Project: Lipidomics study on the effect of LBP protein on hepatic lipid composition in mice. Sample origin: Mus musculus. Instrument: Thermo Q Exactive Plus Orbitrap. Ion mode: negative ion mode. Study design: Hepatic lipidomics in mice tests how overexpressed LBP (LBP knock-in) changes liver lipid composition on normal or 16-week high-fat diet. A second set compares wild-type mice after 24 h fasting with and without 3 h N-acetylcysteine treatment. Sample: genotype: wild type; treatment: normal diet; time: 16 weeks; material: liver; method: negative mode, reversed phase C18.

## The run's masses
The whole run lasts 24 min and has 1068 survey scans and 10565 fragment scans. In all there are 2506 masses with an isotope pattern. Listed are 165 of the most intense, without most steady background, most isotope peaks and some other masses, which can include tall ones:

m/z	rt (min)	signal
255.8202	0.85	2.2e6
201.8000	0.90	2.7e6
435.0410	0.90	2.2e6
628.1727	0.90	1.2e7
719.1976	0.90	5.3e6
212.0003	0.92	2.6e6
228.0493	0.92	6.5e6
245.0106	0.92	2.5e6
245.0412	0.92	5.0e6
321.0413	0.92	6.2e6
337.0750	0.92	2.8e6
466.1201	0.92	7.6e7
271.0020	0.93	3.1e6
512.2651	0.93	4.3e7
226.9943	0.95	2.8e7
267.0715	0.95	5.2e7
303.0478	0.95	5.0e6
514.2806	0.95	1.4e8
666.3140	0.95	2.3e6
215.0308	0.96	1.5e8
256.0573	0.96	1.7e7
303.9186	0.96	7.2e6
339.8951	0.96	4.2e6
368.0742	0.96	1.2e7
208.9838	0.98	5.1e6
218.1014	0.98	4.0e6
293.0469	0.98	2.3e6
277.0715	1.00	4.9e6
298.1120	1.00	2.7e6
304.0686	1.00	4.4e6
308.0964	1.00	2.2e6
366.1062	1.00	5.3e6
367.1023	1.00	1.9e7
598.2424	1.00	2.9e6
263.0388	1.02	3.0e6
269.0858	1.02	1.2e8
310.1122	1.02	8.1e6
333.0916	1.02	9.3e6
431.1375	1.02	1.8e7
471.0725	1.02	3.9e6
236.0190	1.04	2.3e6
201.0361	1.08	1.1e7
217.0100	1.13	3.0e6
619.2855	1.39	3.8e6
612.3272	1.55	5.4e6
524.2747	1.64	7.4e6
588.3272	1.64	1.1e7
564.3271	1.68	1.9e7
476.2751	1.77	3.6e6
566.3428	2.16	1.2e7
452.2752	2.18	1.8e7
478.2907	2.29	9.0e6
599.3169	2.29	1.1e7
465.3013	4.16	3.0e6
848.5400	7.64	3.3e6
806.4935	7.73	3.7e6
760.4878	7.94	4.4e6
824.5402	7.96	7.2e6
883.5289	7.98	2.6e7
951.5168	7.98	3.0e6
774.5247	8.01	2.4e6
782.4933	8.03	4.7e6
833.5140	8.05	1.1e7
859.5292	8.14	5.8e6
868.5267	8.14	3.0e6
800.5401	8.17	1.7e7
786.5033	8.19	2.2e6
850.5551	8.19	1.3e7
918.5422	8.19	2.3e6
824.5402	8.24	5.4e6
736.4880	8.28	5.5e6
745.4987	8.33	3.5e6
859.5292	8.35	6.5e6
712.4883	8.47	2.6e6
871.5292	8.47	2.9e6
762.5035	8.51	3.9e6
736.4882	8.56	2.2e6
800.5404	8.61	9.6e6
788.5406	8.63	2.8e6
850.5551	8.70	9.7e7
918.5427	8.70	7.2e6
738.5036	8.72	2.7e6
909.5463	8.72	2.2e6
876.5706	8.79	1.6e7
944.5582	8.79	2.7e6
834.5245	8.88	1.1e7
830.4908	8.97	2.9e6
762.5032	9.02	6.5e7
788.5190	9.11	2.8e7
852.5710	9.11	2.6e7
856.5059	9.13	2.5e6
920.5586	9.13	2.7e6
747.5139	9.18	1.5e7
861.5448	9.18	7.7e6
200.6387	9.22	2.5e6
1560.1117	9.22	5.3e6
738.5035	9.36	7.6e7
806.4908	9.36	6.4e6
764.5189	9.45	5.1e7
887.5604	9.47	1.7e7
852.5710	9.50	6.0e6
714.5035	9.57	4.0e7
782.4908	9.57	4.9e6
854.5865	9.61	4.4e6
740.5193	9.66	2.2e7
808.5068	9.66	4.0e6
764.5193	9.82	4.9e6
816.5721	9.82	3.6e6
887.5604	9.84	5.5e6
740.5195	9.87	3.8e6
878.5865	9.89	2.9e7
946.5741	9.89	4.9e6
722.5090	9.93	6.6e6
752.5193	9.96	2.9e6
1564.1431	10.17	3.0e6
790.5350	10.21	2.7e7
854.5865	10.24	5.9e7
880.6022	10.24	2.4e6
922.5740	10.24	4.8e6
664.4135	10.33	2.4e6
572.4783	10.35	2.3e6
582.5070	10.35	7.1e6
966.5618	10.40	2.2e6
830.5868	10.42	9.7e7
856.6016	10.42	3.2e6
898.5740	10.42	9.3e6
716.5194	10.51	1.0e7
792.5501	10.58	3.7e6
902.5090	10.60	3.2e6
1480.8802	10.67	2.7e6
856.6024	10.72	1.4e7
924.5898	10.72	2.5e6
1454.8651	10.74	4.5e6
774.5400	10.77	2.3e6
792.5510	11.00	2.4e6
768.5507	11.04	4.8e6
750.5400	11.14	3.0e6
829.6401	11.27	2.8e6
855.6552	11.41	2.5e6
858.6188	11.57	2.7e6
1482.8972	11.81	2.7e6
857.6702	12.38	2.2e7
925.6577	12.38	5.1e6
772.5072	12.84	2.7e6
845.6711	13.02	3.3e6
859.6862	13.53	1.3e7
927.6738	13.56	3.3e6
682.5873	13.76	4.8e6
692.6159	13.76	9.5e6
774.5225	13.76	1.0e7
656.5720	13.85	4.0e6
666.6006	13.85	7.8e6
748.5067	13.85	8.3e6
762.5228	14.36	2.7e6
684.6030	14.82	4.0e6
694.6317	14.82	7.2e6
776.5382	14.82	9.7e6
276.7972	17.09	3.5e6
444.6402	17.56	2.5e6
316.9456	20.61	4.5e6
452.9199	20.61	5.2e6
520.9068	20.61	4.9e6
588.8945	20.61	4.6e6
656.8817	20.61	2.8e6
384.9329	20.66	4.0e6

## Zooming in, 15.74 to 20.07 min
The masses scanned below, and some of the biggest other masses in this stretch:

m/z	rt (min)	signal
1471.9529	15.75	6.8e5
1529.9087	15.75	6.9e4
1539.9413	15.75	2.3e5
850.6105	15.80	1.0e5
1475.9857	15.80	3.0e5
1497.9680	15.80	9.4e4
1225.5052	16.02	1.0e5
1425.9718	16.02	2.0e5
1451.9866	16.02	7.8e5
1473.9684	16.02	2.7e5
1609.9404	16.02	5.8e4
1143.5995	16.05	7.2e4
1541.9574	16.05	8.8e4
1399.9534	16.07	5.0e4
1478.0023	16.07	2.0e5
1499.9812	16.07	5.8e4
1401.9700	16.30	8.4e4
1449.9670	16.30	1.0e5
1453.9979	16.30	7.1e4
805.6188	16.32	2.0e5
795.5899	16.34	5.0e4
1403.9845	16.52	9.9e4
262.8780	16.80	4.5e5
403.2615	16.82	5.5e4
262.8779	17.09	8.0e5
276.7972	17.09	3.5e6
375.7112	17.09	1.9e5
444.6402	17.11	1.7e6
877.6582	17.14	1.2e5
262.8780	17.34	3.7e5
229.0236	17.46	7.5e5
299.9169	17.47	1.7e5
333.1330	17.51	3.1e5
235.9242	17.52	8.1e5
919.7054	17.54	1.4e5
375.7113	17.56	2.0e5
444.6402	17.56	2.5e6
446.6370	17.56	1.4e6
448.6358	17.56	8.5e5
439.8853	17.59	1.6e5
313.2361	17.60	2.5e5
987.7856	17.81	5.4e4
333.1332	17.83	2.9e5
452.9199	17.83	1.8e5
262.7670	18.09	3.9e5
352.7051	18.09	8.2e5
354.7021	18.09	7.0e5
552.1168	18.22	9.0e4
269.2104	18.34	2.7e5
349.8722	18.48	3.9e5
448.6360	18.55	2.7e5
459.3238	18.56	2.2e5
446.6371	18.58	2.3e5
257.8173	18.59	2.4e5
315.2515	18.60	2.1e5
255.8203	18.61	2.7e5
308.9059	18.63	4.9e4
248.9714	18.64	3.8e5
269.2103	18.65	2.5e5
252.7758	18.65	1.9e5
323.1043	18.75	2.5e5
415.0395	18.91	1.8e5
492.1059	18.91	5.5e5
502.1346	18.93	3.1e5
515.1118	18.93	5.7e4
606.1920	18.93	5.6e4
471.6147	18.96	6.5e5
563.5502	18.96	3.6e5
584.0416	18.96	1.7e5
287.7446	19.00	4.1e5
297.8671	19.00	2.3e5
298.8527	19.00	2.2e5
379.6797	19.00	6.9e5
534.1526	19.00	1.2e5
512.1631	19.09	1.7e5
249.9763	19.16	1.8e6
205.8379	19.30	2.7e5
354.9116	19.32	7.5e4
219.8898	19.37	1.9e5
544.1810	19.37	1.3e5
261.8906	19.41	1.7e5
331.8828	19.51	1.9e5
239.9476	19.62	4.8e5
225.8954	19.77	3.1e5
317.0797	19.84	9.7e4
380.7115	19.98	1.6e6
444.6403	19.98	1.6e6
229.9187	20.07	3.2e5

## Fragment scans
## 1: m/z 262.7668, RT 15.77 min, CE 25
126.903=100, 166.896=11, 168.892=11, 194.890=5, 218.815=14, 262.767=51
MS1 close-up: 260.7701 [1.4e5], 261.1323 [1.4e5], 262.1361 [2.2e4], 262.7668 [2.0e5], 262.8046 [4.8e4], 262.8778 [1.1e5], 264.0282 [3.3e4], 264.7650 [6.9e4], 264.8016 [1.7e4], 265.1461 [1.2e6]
Likely inorganic or metal-containing ion.

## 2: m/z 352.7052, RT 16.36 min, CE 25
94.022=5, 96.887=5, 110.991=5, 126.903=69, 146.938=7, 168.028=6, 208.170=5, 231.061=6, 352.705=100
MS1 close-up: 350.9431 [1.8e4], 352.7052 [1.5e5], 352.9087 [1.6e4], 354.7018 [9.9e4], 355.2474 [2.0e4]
Likely inorganic or metal-containing ion. This scan alone may not settle the call.

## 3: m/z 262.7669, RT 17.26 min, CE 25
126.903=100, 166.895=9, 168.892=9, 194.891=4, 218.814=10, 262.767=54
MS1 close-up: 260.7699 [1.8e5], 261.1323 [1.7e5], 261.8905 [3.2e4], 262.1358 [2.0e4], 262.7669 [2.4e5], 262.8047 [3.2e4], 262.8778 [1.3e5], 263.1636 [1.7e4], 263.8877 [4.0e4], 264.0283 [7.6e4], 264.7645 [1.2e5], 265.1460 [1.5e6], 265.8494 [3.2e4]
Likely inorganic or metal-containing ion.

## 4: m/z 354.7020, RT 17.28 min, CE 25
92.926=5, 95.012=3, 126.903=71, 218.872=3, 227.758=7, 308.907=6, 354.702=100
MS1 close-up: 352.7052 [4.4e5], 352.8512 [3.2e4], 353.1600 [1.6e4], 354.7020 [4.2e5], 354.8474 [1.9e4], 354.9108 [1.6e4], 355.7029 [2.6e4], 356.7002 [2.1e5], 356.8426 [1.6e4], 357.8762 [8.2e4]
Likely inorganic or metal-containing ion.

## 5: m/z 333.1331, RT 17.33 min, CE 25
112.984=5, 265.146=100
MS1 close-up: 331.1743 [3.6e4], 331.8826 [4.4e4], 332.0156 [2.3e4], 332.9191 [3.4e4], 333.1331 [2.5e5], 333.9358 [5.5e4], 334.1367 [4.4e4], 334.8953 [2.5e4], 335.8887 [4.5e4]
Tentatively Dodecyl sulfate, CCCCCCCCCCCCOS(=O)(=O)O or a related isomer (C12H26O4S, [M-H+HCOONa]-). This ion alone may not settle the call.
Annotated peaks:
265.146: C12H25O4S- (CHNaO2 lost)
112.984: C2H2NaO4-

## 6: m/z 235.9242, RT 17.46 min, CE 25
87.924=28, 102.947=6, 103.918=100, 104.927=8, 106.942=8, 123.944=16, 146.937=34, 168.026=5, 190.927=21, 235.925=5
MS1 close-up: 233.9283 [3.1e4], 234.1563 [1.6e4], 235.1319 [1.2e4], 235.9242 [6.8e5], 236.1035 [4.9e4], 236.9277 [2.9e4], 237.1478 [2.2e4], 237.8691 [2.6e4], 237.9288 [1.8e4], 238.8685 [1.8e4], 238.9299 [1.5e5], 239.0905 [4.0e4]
Likely inorganic or metal-containing ion.

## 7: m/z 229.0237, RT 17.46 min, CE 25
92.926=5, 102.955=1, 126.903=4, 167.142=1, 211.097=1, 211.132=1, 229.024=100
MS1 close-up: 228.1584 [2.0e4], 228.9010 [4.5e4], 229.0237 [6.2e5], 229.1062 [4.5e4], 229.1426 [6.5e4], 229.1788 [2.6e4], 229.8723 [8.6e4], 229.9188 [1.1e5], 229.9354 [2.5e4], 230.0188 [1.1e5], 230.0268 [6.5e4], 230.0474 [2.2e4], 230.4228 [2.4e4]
Likely inorganic or metal-containing ion.

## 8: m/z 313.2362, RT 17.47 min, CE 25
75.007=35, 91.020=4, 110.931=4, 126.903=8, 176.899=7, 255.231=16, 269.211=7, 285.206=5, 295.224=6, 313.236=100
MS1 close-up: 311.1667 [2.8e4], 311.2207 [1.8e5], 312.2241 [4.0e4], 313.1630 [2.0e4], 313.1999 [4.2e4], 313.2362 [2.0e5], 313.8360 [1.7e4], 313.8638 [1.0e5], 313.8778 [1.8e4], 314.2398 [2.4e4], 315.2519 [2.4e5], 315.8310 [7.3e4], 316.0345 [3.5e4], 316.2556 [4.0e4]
Best ion formula, uncertain: C18H33O4-.

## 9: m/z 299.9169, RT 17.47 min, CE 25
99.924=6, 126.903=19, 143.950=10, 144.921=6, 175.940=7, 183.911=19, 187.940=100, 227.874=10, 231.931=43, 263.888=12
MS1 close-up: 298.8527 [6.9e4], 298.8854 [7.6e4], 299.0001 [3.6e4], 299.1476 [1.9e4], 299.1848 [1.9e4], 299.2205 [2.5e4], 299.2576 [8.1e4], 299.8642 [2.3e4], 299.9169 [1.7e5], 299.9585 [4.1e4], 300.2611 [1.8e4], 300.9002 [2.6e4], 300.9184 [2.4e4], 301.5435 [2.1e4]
Likely inorganic or metal-containing ion.

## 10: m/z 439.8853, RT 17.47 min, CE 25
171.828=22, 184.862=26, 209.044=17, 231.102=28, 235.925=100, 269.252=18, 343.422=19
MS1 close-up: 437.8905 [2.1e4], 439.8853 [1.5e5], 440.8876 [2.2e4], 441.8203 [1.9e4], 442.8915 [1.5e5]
Likely inorganic or metal-containing ion. This scan alone may not settle the call.

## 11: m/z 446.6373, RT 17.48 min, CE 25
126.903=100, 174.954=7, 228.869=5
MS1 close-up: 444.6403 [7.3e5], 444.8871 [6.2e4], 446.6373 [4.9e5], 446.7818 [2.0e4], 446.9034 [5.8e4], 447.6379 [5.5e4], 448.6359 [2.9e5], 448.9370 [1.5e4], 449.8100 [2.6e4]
Likely inorganic or metal-containing ion. This scan alone may not settle the call.

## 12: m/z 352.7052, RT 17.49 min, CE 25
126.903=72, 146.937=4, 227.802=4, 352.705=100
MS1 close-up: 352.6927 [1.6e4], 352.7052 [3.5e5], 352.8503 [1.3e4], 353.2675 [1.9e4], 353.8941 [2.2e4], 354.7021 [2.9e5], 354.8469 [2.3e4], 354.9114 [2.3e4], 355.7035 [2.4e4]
Likely inorganic or metal-containing ion. This scan alone may not settle the call.

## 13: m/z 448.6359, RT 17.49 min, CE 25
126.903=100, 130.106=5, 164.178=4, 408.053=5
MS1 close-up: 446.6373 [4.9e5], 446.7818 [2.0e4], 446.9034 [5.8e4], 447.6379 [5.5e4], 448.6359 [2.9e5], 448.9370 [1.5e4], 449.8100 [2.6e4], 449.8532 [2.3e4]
Likely inorganic or metal-containing ion.

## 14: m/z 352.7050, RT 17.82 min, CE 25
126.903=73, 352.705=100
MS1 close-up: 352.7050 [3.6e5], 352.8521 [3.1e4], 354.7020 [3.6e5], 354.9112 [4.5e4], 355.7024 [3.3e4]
Likely inorganic or metal-containing ion.

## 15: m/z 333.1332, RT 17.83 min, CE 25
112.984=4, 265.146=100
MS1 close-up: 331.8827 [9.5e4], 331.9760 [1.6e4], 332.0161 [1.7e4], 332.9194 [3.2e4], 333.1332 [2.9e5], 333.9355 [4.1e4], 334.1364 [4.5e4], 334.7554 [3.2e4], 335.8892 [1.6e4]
Tentatively Dodecyl sulfate, CCCCCCCCCCCCOS(=O)(=O)O or a related isomer (C12H26O4S, [M-H+HCOONa]-). This ion alone may not settle the call.
Annotated peaks:
265.146: C12H25O4S- (CHNaO2 lost)
112.984: C2H2NaO4-

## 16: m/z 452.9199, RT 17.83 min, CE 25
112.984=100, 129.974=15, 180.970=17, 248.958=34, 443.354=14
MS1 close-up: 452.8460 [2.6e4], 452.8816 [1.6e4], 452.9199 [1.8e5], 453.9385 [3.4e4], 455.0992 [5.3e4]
Likely inorganic or metal-containing ion.

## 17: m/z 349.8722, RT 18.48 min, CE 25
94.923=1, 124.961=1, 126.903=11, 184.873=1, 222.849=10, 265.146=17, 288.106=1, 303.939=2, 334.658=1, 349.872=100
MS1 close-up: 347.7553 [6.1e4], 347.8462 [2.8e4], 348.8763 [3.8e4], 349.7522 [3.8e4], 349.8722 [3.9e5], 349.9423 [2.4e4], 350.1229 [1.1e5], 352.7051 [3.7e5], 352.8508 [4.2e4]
Likely inorganic or metal-containing ion.

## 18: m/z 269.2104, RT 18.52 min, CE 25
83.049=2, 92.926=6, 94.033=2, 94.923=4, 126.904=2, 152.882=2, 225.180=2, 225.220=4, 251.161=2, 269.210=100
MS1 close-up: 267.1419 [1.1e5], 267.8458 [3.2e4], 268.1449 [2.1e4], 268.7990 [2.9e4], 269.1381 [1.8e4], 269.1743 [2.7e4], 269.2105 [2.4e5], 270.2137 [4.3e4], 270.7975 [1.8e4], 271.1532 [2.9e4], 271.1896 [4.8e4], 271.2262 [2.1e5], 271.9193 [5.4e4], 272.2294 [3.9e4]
Best ion formula, uncertain: C16H29O3-. This scan alone may not settle the call.

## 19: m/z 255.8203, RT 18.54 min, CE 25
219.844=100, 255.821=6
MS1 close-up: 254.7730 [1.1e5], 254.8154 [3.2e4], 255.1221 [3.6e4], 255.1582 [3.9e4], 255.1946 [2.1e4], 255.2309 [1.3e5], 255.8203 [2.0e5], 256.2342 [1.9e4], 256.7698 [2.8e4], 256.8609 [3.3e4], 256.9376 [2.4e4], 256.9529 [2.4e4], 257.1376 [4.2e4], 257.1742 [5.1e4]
Likely inorganic or metal-containing ion.

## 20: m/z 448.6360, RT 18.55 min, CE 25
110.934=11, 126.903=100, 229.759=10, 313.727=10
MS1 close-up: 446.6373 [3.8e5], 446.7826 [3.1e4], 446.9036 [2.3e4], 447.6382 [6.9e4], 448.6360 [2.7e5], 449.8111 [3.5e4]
Likely inorganic or metal-containing ion.

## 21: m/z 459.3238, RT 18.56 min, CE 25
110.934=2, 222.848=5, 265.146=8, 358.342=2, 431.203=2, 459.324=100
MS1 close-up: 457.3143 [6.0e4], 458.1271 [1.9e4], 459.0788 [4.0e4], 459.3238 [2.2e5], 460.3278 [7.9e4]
Best ion formula, uncertain: C32H43O2-. This ion alone may not settle the call.

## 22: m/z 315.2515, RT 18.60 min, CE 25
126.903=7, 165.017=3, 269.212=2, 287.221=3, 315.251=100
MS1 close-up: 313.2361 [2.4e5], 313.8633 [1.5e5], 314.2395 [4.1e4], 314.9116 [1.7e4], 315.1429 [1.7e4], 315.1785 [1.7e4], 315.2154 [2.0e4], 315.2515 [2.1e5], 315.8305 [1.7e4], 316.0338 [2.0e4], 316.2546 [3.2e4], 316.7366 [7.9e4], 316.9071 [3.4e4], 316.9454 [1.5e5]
Best ion formula, uncertain: C18H35O4-. This scan alone may not settle the call.

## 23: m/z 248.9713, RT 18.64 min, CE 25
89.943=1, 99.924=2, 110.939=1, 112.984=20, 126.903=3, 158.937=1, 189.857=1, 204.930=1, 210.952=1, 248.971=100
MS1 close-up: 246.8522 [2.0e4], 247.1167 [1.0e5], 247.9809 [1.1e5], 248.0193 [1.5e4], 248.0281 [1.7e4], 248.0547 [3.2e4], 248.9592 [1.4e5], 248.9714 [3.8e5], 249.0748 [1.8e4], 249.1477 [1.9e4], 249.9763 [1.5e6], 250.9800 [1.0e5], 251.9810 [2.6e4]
Likely inorganic or metal-containing ion.

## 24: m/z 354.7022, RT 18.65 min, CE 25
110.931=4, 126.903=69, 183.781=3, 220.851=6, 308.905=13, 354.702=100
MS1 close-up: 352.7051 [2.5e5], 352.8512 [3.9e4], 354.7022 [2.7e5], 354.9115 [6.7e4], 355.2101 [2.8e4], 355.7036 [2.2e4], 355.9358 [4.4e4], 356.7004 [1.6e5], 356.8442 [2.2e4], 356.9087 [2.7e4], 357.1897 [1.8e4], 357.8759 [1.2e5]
Likely inorganic or metal-containing ion.

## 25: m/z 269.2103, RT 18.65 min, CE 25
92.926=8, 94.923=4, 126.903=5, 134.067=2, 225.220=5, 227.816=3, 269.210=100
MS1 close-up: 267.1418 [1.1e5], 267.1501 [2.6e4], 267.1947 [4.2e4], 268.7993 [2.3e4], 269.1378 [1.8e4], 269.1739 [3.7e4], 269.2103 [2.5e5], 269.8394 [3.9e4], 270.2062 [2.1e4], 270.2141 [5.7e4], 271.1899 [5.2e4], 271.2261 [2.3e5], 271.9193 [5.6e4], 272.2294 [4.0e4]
Best ion formula, uncertain: C16H29O3-.

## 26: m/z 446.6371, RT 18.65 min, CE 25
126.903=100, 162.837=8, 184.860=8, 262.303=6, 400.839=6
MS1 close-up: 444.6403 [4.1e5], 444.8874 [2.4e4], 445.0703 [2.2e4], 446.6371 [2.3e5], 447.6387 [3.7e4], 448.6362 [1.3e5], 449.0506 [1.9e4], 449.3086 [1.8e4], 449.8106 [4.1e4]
Likely inorganic or metal-containing ion. This scan alone may not settle the call.

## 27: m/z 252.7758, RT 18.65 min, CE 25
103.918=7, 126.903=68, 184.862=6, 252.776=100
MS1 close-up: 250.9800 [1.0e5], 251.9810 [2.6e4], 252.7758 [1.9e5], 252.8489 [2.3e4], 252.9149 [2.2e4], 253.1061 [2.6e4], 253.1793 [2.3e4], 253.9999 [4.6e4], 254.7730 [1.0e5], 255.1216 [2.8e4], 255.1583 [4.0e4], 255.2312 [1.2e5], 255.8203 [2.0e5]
Likely inorganic or metal-containing ion.

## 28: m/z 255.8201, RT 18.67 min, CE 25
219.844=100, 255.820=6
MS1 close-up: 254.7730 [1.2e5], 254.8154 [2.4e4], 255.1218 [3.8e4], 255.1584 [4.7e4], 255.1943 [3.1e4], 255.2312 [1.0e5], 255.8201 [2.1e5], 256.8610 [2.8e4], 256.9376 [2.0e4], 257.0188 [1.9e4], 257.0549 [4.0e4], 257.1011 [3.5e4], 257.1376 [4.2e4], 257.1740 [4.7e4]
Likely inorganic or metal-containing ion.

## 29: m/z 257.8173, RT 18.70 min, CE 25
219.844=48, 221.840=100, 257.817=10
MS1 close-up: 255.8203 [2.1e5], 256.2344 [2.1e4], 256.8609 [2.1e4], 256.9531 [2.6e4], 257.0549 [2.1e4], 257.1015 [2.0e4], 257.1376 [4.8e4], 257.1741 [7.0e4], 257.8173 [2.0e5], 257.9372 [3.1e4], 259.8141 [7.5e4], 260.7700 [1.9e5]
Likely inorganic or metal-containing ion. This scan alone may not settle the call.

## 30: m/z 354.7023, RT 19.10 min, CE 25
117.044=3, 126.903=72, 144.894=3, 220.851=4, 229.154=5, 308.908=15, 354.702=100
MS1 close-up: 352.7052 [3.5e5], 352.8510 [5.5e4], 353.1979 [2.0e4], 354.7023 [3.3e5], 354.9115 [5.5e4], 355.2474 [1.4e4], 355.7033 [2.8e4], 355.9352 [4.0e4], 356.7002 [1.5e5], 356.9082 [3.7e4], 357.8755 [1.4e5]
Likely inorganic or metal-containing ion.

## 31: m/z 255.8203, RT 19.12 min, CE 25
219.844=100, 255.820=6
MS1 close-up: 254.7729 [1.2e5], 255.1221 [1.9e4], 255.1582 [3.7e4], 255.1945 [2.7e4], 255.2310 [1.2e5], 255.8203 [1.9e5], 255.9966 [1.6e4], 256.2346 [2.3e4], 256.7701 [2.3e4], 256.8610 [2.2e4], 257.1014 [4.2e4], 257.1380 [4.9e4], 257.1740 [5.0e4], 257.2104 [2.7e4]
Likely inorganic or metal-containing ion. This scan alone may not settle the call.

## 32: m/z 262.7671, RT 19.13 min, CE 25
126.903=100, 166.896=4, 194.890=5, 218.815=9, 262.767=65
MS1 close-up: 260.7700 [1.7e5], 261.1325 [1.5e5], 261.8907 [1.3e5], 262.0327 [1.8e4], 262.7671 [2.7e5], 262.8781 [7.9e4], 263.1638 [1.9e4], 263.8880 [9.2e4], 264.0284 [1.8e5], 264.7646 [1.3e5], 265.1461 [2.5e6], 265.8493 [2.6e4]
Likely inorganic or metal-containing ion.

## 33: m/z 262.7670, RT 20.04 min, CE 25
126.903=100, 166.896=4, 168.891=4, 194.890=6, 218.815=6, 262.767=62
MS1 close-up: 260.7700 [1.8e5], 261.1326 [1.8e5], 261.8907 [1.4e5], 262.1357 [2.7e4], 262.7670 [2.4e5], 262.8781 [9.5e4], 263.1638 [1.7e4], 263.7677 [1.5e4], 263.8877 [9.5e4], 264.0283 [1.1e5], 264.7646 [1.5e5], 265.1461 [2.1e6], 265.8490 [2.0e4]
Likely inorganic or metal-containing ion.

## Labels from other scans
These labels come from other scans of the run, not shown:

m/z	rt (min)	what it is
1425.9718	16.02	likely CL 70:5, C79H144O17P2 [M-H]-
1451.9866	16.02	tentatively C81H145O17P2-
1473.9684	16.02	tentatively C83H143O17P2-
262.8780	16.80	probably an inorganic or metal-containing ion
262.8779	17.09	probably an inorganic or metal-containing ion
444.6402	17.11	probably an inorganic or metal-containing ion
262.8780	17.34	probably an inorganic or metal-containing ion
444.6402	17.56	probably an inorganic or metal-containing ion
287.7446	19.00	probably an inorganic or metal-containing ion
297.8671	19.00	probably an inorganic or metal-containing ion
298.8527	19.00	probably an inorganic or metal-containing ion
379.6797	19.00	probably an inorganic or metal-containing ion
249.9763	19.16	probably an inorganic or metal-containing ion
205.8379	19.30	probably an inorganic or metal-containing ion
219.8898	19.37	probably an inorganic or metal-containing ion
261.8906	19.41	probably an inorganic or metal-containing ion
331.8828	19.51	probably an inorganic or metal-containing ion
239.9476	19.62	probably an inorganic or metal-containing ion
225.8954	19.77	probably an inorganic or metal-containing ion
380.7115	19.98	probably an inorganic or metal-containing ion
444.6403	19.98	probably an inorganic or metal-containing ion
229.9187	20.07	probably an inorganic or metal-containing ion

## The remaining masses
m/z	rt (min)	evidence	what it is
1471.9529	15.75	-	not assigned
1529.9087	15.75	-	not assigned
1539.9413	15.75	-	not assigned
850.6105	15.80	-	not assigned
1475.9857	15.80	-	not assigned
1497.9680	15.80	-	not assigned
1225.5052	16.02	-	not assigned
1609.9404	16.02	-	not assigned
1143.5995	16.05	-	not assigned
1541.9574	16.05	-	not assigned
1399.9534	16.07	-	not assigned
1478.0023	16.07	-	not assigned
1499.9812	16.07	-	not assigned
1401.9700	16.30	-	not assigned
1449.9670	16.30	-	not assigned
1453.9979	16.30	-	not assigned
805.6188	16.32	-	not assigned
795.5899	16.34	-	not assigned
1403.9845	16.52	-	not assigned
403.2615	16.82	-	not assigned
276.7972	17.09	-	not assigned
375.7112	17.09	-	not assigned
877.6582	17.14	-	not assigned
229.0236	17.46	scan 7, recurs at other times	probably an inorganic or metal-containing ion (perhaps background, or a peak's tail)
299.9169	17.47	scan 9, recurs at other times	probably an inorganic or metal-containing ion (perhaps background, or a peak's tail)
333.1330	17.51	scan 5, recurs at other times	tentatively Dodecyl sulfate or an isomer, C12H26O4S [M-H+HCOONa]-, usually a lab contaminant (perhaps background, or a peak's tail)
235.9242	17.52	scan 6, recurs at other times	probably an inorganic or metal-containing ion (perhaps background, or a peak's tail)
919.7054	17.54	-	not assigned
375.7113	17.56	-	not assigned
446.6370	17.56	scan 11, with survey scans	probably an isotope peak of 444.6402
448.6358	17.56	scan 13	probably an inorganic or metal-containing ion
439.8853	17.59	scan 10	probably an inorganic or metal-containing ion
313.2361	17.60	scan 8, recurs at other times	tentatively C18H33O4- (perhaps background, or a peak's tail)
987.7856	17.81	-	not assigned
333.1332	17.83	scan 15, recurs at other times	tentatively Dodecyl sulfate or an isomer, C12H26O4S [M-H+HCOONa]-, usually a lab contaminant (perhaps background, or a peak's tail)
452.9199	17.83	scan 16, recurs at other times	probably an inorganic or metal-containing ion (perhaps background, or a peak's tail)
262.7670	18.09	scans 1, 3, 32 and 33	probably an inorganic or metal-containing ion
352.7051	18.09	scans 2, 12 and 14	probably an inorganic or metal-containing ion
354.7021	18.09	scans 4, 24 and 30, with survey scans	probably an isotope peak of 352.7051
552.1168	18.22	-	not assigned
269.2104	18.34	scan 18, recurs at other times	tentatively C16H29O3- (perhaps background, or a peak's tail)
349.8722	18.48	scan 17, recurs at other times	probably an inorganic or metal-containing ion (perhaps background, or a peak's tail)
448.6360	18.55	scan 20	probably an inorganic or metal-containing ion
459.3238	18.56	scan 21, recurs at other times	tentatively C32H43O2- (perhaps background, or a peak's tail)
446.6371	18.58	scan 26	probably an inorganic or metal-containing ion
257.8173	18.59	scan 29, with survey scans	probably an isotope peak of 255.8203
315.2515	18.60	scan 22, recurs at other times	tentatively C18H35O4- (perhaps background, or a peak's tail)
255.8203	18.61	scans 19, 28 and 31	probably an inorganic or metal-containing ion
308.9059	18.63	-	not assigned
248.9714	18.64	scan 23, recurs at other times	probably an inorganic or metal-containing ion (perhaps background, or a peak's tail)
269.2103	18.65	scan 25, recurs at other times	tentatively C16H29O3- (perhaps background, or a peak's tail)
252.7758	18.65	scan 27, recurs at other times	probably an inorganic or metal-containing ion (perhaps background, or a peak's tail)
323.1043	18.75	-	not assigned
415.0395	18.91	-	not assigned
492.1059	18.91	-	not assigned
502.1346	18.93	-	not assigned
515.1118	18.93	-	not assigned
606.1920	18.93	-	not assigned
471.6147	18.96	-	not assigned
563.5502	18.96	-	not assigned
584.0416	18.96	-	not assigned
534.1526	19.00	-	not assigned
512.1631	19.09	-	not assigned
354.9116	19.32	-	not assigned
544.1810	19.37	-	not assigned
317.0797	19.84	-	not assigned